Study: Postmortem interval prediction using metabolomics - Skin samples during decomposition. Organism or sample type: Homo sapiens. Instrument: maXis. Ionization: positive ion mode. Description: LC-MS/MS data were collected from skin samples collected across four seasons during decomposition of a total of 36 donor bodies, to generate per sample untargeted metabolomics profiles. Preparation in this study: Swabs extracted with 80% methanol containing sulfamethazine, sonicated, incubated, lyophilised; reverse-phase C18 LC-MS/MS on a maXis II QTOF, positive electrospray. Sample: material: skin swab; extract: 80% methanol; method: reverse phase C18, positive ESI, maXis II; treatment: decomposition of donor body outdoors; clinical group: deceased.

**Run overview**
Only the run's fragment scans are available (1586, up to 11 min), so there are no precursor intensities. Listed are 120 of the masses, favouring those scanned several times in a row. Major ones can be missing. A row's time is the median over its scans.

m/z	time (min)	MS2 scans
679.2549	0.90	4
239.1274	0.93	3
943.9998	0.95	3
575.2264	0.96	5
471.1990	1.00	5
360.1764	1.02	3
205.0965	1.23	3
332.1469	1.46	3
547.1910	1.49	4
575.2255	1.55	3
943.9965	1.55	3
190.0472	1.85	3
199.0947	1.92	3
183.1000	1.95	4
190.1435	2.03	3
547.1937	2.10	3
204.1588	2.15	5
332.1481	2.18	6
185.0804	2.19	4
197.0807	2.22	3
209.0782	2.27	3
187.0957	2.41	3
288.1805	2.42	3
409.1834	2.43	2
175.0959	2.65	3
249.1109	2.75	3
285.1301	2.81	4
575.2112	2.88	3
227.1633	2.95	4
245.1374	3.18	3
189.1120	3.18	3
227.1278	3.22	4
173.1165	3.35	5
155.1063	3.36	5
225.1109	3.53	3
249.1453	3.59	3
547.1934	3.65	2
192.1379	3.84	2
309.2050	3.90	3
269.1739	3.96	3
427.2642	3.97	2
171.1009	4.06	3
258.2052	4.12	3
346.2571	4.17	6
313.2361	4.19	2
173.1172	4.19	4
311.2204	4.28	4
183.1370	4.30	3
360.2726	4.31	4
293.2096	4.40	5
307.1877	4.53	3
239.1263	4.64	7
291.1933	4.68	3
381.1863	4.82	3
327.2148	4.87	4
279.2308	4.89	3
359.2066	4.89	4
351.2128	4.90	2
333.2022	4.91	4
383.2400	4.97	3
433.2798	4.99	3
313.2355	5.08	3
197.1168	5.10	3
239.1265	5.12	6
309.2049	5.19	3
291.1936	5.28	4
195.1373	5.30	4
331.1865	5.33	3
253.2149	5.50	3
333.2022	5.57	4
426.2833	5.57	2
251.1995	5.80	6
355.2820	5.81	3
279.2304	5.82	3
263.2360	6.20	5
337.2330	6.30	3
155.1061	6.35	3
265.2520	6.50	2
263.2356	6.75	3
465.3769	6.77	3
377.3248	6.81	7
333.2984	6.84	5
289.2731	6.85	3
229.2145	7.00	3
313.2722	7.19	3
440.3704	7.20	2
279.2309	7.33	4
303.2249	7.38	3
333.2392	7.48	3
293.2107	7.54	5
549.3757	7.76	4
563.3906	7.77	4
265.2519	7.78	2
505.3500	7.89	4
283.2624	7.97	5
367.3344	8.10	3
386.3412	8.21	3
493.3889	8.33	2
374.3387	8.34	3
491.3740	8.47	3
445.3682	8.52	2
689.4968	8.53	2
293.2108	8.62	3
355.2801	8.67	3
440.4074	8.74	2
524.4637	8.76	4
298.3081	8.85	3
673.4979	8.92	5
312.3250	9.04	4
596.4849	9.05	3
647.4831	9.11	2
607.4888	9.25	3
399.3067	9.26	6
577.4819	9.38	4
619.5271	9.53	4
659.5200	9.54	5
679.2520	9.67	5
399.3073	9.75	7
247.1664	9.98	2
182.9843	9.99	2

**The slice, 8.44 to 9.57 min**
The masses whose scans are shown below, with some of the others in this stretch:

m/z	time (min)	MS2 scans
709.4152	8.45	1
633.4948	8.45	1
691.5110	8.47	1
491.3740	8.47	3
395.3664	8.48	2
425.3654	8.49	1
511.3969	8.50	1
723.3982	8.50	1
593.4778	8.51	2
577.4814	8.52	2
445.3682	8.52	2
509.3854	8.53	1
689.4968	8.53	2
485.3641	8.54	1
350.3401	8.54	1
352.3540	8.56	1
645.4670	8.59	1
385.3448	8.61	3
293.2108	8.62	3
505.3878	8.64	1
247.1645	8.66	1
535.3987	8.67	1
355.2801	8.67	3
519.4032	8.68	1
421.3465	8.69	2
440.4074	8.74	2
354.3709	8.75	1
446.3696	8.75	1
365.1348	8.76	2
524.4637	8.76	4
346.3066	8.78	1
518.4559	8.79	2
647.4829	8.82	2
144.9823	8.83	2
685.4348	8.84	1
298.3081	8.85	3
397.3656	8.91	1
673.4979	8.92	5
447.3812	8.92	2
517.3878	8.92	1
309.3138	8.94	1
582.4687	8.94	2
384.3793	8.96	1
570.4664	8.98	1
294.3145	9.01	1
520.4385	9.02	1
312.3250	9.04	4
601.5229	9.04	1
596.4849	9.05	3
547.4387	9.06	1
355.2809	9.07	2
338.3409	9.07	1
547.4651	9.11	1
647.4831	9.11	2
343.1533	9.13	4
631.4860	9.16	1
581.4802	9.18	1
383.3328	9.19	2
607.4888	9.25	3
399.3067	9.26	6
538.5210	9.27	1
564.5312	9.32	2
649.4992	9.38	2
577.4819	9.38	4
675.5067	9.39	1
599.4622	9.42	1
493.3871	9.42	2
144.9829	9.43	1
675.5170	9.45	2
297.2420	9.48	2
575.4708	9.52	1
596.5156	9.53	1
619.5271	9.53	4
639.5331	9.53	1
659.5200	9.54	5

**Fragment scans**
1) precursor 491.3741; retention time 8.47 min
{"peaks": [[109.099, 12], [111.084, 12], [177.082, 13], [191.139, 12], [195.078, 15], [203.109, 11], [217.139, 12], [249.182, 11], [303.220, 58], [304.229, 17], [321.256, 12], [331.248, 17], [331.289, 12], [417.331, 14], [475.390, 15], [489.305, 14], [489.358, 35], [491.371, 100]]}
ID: Formula: undetermined. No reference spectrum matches.

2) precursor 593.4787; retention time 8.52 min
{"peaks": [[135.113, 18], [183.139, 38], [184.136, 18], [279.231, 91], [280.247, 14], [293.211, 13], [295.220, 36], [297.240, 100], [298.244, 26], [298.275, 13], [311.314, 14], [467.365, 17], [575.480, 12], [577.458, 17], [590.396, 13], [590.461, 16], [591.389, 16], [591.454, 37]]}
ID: Ion formula C36H65O6+; adduct and structure open. A better scan would help confirm this. Much of the strong signal is not assigned to this ion.

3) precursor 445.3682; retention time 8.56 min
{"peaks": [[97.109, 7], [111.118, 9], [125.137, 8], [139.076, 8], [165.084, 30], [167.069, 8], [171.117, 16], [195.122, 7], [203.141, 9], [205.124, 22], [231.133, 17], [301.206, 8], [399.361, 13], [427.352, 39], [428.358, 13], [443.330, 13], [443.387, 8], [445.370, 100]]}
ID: Best ion formula, uncertain: C29H49O3+. A better scan would help confirm this.

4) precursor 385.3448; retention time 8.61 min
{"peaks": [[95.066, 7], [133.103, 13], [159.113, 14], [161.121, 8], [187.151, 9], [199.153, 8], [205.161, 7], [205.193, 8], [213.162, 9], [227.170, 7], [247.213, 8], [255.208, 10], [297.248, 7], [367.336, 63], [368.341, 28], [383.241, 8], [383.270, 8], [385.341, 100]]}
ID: Losses from the precursor: H2O to 367.336. Tentative formulas, best first: C27H45O+, score 0.85; C25H46NaO+, score 0.10. Assuming C27H45O+: peaks explained: 367.336 C27H43+, 255.208 C19H27+, 213.162 C16H21+, 205.193 C15H25+, 205.161 C14H21O+, 133.103 C10H13+. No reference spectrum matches.

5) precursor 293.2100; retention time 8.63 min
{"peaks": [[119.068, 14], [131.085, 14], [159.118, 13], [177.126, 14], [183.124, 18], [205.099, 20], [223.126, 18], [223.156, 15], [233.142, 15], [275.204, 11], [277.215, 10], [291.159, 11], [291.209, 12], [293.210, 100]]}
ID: Best ion formula, uncertain: C18H29O3+. A better scan would help confirm this.

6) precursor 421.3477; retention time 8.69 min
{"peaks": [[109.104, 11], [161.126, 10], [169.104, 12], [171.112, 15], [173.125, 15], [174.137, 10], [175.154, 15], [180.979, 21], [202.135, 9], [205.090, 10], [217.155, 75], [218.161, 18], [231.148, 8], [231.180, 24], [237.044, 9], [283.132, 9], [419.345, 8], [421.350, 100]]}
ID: Best ion formula, uncertain: C30H45O+. A better scan would help confirm this. Much of the strong signal is not assigned to this ion.

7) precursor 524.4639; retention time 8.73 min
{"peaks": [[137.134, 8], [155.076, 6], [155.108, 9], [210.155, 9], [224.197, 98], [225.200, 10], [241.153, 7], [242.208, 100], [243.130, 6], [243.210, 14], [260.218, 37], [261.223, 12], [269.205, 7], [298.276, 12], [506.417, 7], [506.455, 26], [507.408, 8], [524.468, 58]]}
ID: Best ion formula, uncertain: C32H62NO4+. A better scan would help confirm this. Much of the strong signal is not assigned to this ion.

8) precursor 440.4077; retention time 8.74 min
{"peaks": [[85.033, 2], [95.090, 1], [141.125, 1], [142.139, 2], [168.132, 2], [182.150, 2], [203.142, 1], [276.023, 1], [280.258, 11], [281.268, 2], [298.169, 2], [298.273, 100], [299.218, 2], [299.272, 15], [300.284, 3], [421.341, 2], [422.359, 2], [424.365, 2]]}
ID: Best ion formula, uncertain: C27H54NO3+. (p = 0.76).
Peak assignments: m/z 298.273 C18H36NO2+ loss of C9H18O

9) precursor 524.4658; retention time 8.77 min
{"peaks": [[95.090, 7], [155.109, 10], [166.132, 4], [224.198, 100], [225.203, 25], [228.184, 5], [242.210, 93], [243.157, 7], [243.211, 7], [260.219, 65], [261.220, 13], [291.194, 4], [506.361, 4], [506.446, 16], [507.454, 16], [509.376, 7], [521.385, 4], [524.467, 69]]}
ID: Best ion formula, uncertain: C32H62NO4+. A better scan would help confirm this.

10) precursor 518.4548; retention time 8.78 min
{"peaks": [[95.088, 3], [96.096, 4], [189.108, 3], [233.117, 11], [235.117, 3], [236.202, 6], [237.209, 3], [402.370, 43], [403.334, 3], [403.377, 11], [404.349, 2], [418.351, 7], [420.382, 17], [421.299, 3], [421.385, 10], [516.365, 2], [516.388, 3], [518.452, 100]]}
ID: Tentative formulas, best first: C33H60NO3+, score 0.67. Top candidate: [M+H]+ of C33H59NO3. Assuming C33H60NO3+: fragments: 421.385 C31H49+, 420.382 C27H50NO2+, 404.349 C26H46NO2+, 402.370 C27H48NO+, 236.202 C15H26NO+, 233.117 C14H17O3+. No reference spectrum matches.

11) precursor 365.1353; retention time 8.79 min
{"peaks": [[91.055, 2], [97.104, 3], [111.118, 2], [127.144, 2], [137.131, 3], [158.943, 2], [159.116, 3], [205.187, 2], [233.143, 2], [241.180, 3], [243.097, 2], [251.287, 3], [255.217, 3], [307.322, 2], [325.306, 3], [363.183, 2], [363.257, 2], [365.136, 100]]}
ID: Best ion formula, uncertain: C20H22NaO5+. Another ion of the same compound would help confirm this.

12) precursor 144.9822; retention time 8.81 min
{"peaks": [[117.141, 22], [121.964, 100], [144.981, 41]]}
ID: Ion formula C5H2N2NaS+; adduct and structure open. A better scan would help confirm this. Much of the strong signal is not assigned to this ion.

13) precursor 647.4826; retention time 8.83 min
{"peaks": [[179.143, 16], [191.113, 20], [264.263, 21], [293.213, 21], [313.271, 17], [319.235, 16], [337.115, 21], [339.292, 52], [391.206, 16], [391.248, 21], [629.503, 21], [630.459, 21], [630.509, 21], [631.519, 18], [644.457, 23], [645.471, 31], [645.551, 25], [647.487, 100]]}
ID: Losses from the precursor: NH3 to 630.459. Formula: undetermined. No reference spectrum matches.

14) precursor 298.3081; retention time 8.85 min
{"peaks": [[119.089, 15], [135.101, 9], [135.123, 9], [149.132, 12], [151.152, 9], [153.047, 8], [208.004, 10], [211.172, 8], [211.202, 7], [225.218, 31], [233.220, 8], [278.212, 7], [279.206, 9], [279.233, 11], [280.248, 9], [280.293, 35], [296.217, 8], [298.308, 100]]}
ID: Best ion formula, uncertain: C19H40NO+. A better scan would help confirm this.

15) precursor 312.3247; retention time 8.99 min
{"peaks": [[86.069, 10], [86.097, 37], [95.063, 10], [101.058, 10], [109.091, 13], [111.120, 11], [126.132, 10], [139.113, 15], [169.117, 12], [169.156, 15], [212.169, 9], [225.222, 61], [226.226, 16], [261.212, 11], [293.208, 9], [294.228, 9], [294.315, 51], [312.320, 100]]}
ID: Losses from the precursor: H2O to 294.315. Tentative formulas, best first: C20H42NO+, score 0.90. Top candidate: [M+H]+ of C20H41NO. Assuming C20H42NO+: fragments: 294.315 C20H40N+, 225.222 C15H29O+, 139.113 C9H15O+, 86.097 C5H12N+. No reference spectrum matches.

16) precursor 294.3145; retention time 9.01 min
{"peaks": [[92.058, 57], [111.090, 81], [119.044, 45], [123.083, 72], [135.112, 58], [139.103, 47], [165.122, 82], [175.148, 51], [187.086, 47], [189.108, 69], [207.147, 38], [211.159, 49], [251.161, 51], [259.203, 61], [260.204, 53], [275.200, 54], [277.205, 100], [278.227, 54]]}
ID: Best ion formula, uncertain: C20H40N+. Another ion of the same compound would help confirm this. Much of the strong signal is not assigned to this ion.

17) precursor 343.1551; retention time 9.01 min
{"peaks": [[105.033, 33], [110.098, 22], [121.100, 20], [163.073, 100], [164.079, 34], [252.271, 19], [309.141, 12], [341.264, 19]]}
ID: Ion formula C20H23O5+; adduct and structure open. A better scan would help confirm this. Much of the strong signal is not assigned to this ion.

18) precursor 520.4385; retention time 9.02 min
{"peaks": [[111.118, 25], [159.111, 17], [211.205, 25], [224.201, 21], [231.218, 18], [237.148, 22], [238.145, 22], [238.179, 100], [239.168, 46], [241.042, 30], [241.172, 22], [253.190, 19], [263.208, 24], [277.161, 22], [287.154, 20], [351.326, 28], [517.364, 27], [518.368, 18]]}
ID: Best ion formula, uncertain: C30H59NNaO4+. Another ion of the same compound would help confirm this.

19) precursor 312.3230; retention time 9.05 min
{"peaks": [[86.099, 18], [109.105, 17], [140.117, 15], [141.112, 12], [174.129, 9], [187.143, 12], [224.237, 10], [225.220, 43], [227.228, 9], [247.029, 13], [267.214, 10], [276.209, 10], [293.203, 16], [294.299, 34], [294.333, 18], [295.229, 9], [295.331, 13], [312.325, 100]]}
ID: Best ion formula, uncertain: C20H42NO+. A better scan would help confirm this. Much of the strong signal is not assigned to this ion.

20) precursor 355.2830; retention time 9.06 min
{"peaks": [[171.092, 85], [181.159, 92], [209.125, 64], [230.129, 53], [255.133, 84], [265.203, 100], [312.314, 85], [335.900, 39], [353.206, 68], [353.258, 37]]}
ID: Best ion formula, uncertain: C21H39O4+. A better scan would help confirm this.

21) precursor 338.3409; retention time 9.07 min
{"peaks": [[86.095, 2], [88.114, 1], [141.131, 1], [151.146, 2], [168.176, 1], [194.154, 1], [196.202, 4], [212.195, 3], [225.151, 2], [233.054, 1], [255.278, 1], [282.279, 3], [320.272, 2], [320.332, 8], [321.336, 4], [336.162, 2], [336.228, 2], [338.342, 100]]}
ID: Best ion formula, uncertain: C22H44NO+.

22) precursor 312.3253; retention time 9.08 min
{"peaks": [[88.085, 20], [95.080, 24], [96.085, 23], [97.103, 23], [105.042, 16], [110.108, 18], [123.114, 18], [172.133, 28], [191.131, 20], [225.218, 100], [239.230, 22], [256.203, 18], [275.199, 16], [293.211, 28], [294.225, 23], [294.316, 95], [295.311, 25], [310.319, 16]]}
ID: Losses from the precursor: H2O to 294.316. By mass alone: 97.103 C7H13+. Formula: undetermined. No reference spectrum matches.

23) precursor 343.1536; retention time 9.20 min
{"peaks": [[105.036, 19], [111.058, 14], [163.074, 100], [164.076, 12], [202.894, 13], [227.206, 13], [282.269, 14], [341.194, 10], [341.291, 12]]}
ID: [M+H]+ of C20H22O5; best candidate, uncertain: Di(propylene glycol) dibenzoate, CC(COCC(C)OC(=O)c1ccccc1)OC(=O)c1ccccc1. A better scan would help confirm this. (p = 0.67).
Peak assignments: m/z 163.074 C10H11O2+ loss of C10H12O3
Structure candidates for C20H22O5 [M+H]+, most likely first: Di(propylene glycol) dibenzoate, CC(COCC(C)OC(=O)c1ccccc1)OC(=O)c1ccccc1: 0.67 | 2-(2-benzoyloxypropoxy)propyl benzoate, CC(COC(=O)c1ccccc1)OCC(C)OC(=O)c1ccccc1: 0.06 | 3-(3-benzoyloxypropoxy)propyl benzoate, O=C(OCCCOCCCOC(=O)c1ccccc1)c1ccccc1: 0.06 | other: 0.21

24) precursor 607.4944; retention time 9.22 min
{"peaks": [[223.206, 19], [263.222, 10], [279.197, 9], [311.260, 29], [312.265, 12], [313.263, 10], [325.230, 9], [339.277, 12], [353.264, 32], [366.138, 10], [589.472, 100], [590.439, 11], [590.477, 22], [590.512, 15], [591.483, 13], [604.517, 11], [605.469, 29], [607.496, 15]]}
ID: Best ion formula, uncertain: C37H67O6+. A better scan would help confirm this. Much of the strong signal is not assigned to this ion.

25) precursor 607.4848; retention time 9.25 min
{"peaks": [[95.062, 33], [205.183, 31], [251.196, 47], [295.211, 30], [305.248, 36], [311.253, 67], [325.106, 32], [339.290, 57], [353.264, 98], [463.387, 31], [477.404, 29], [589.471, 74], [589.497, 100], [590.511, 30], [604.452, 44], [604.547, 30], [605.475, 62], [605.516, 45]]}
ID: Best ion formula, uncertain: C37H67O6+. A better scan would help confirm this. Much of the strong signal is not assigned to this ion.

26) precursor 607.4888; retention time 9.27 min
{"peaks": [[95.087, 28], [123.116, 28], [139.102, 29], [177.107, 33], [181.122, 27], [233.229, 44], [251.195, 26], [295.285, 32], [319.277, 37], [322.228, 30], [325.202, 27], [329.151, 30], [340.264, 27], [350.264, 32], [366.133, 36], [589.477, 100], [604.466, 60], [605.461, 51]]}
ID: Best ion formula, uncertain: C37H67O6+. A better scan would help confirm this.

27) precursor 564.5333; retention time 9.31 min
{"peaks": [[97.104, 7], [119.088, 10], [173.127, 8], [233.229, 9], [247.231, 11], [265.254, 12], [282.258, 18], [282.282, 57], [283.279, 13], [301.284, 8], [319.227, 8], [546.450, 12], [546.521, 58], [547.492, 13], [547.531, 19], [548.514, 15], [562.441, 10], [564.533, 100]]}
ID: Best ion formula, uncertain: C36H70NO3+. (p = 0.74).
Peak assignments: m/z 564.533 precursor | m/z 546.521 C36H68NO2+ loss of H2O | m/z 282.282 C18H36NO+ | m/z 265.254 C18H33O+ | m/z 233.229 C17H29+

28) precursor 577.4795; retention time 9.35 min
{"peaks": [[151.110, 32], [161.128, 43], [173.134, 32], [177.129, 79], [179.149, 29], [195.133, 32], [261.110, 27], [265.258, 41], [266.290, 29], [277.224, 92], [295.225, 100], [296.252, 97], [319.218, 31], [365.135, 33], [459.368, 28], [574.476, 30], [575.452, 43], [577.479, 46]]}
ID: Best ion formula, uncertain: C36H65O5+. A better scan would help confirm this. Much of the strong signal is not assigned to this ion.

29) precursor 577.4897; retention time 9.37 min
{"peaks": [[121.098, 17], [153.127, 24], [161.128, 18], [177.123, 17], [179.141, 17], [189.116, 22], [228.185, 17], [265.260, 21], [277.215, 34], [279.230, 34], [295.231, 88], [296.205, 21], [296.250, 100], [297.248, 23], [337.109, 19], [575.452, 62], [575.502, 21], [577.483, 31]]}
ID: Formula: undetermined. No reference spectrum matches.

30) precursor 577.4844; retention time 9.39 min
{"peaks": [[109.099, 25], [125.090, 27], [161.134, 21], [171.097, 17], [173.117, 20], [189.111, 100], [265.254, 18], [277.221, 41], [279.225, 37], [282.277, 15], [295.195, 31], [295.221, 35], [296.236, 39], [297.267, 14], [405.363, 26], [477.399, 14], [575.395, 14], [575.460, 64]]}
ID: Ion formula C36H65O5+; adduct and structure open. A better scan would help confirm this. Much of the strong signal is not assigned to this ion.

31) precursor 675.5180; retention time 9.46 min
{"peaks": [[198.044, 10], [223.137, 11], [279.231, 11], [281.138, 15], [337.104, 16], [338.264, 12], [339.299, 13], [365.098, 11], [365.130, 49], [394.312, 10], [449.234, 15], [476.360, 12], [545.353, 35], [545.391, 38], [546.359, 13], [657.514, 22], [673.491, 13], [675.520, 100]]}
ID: Losses from the precursor: H2O to 657.514. Formula: undetermined. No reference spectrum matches.

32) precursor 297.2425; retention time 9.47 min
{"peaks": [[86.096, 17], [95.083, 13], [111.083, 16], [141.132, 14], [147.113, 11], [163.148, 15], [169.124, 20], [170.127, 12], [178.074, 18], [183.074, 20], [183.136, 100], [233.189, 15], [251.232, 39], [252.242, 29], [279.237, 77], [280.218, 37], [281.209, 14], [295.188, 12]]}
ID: Losses from the precursor: NH3 to 280.218. By mass alone: 86.096 C5H12N+. Commonly read as 86.096 (leucine or isoleucine immonium), though other structures fit. Formula: undetermined. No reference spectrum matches.

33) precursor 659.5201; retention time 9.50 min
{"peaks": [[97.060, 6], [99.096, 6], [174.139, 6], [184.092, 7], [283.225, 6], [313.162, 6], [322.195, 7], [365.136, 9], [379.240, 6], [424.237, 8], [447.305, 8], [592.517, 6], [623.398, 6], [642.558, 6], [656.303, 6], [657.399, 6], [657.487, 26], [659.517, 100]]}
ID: Ion formula C39H72NaO6+; adduct and structure open. A better scan would help confirm this.

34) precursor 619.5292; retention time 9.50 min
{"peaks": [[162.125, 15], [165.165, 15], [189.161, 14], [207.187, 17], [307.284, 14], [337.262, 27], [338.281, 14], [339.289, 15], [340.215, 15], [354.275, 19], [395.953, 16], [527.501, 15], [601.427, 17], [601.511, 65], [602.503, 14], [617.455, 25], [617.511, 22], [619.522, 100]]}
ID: Losses from the precursor: NH3 to 602.503. By mass alone: 165.165 C12H21+. Formula: undetermined. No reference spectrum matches.

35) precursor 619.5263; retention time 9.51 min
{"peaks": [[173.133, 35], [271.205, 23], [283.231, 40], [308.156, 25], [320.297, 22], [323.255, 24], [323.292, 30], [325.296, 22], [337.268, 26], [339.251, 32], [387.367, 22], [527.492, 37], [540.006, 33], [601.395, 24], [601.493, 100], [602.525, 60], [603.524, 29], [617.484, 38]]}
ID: Best ion formula, uncertain: C39H71O5+. A better scan would help confirm this.

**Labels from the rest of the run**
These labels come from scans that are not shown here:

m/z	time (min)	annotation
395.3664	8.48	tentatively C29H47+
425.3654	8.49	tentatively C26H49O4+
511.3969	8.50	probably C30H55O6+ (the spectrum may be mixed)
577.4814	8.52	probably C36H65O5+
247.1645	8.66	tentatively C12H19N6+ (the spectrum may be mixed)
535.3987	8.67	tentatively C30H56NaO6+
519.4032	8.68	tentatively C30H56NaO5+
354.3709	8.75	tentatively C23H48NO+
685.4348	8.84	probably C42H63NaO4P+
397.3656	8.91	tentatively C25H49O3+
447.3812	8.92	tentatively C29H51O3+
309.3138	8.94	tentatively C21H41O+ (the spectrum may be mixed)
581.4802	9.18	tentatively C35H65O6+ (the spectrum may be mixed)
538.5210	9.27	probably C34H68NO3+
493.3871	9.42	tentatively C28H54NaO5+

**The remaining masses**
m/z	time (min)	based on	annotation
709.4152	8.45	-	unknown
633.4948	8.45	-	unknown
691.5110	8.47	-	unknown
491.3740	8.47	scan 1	unknown
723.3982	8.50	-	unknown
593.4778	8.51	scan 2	probably C36H65O6+ (the spectrum may be mixed)
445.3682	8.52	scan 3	tentatively C29H49O3+
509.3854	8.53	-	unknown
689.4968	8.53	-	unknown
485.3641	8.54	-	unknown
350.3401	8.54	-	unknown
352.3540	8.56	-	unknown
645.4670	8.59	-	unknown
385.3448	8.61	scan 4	unknown
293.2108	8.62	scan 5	tentatively C18H29O3+
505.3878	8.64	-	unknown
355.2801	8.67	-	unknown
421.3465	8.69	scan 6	tentatively C30H45O+ (the spectrum may be mixed)
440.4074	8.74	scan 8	tentatively C27H54NO3+
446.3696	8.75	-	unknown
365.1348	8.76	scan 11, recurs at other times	tentatively C20H22NaO5+ (perhaps background, or a peak's tail)
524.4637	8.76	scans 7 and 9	tentatively C32H62NO4+ (the spectrum may be mixed)
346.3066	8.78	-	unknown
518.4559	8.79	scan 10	unknown
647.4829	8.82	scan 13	unknown
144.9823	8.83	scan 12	probably C5H2N2NaS+ (the spectrum may be mixed)
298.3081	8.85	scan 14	tentatively C19H40NO+
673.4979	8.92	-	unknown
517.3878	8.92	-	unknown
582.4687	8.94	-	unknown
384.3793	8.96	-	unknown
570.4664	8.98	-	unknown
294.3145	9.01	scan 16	tentatively C20H40N+ (the spectrum may be mixed)
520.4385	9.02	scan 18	tentatively C30H59NNaO4+
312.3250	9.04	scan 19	tentatively C20H42NO+ (the spectrum may be mixed)
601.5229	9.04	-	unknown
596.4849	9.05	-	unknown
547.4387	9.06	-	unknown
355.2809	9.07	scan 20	tentatively C21H39O4+
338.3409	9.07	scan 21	tentatively C22H44NO+
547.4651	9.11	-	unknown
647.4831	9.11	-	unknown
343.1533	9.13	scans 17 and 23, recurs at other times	tentatively Di(propylene glycol) dibenzoate, C20H22O5 [M+H]+, usually a lab contaminant (perhaps background, or a peak's tail)
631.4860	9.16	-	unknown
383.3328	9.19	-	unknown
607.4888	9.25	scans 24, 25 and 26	tentatively C37H67O6+ (the spectrum may be mixed)
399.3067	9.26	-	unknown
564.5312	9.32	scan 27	tentatively C36H70NO3+
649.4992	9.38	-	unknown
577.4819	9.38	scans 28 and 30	tentatively C36H65O5+ (the spectrum may be mixed)
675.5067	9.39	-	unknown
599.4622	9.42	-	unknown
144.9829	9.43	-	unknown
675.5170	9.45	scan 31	unknown
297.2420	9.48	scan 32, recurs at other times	unknown (perhaps background, or a peak's tail)
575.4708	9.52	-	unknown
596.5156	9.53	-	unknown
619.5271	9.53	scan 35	tentatively C39H71O5+
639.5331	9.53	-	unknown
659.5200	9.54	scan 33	probably C39H72NaO6+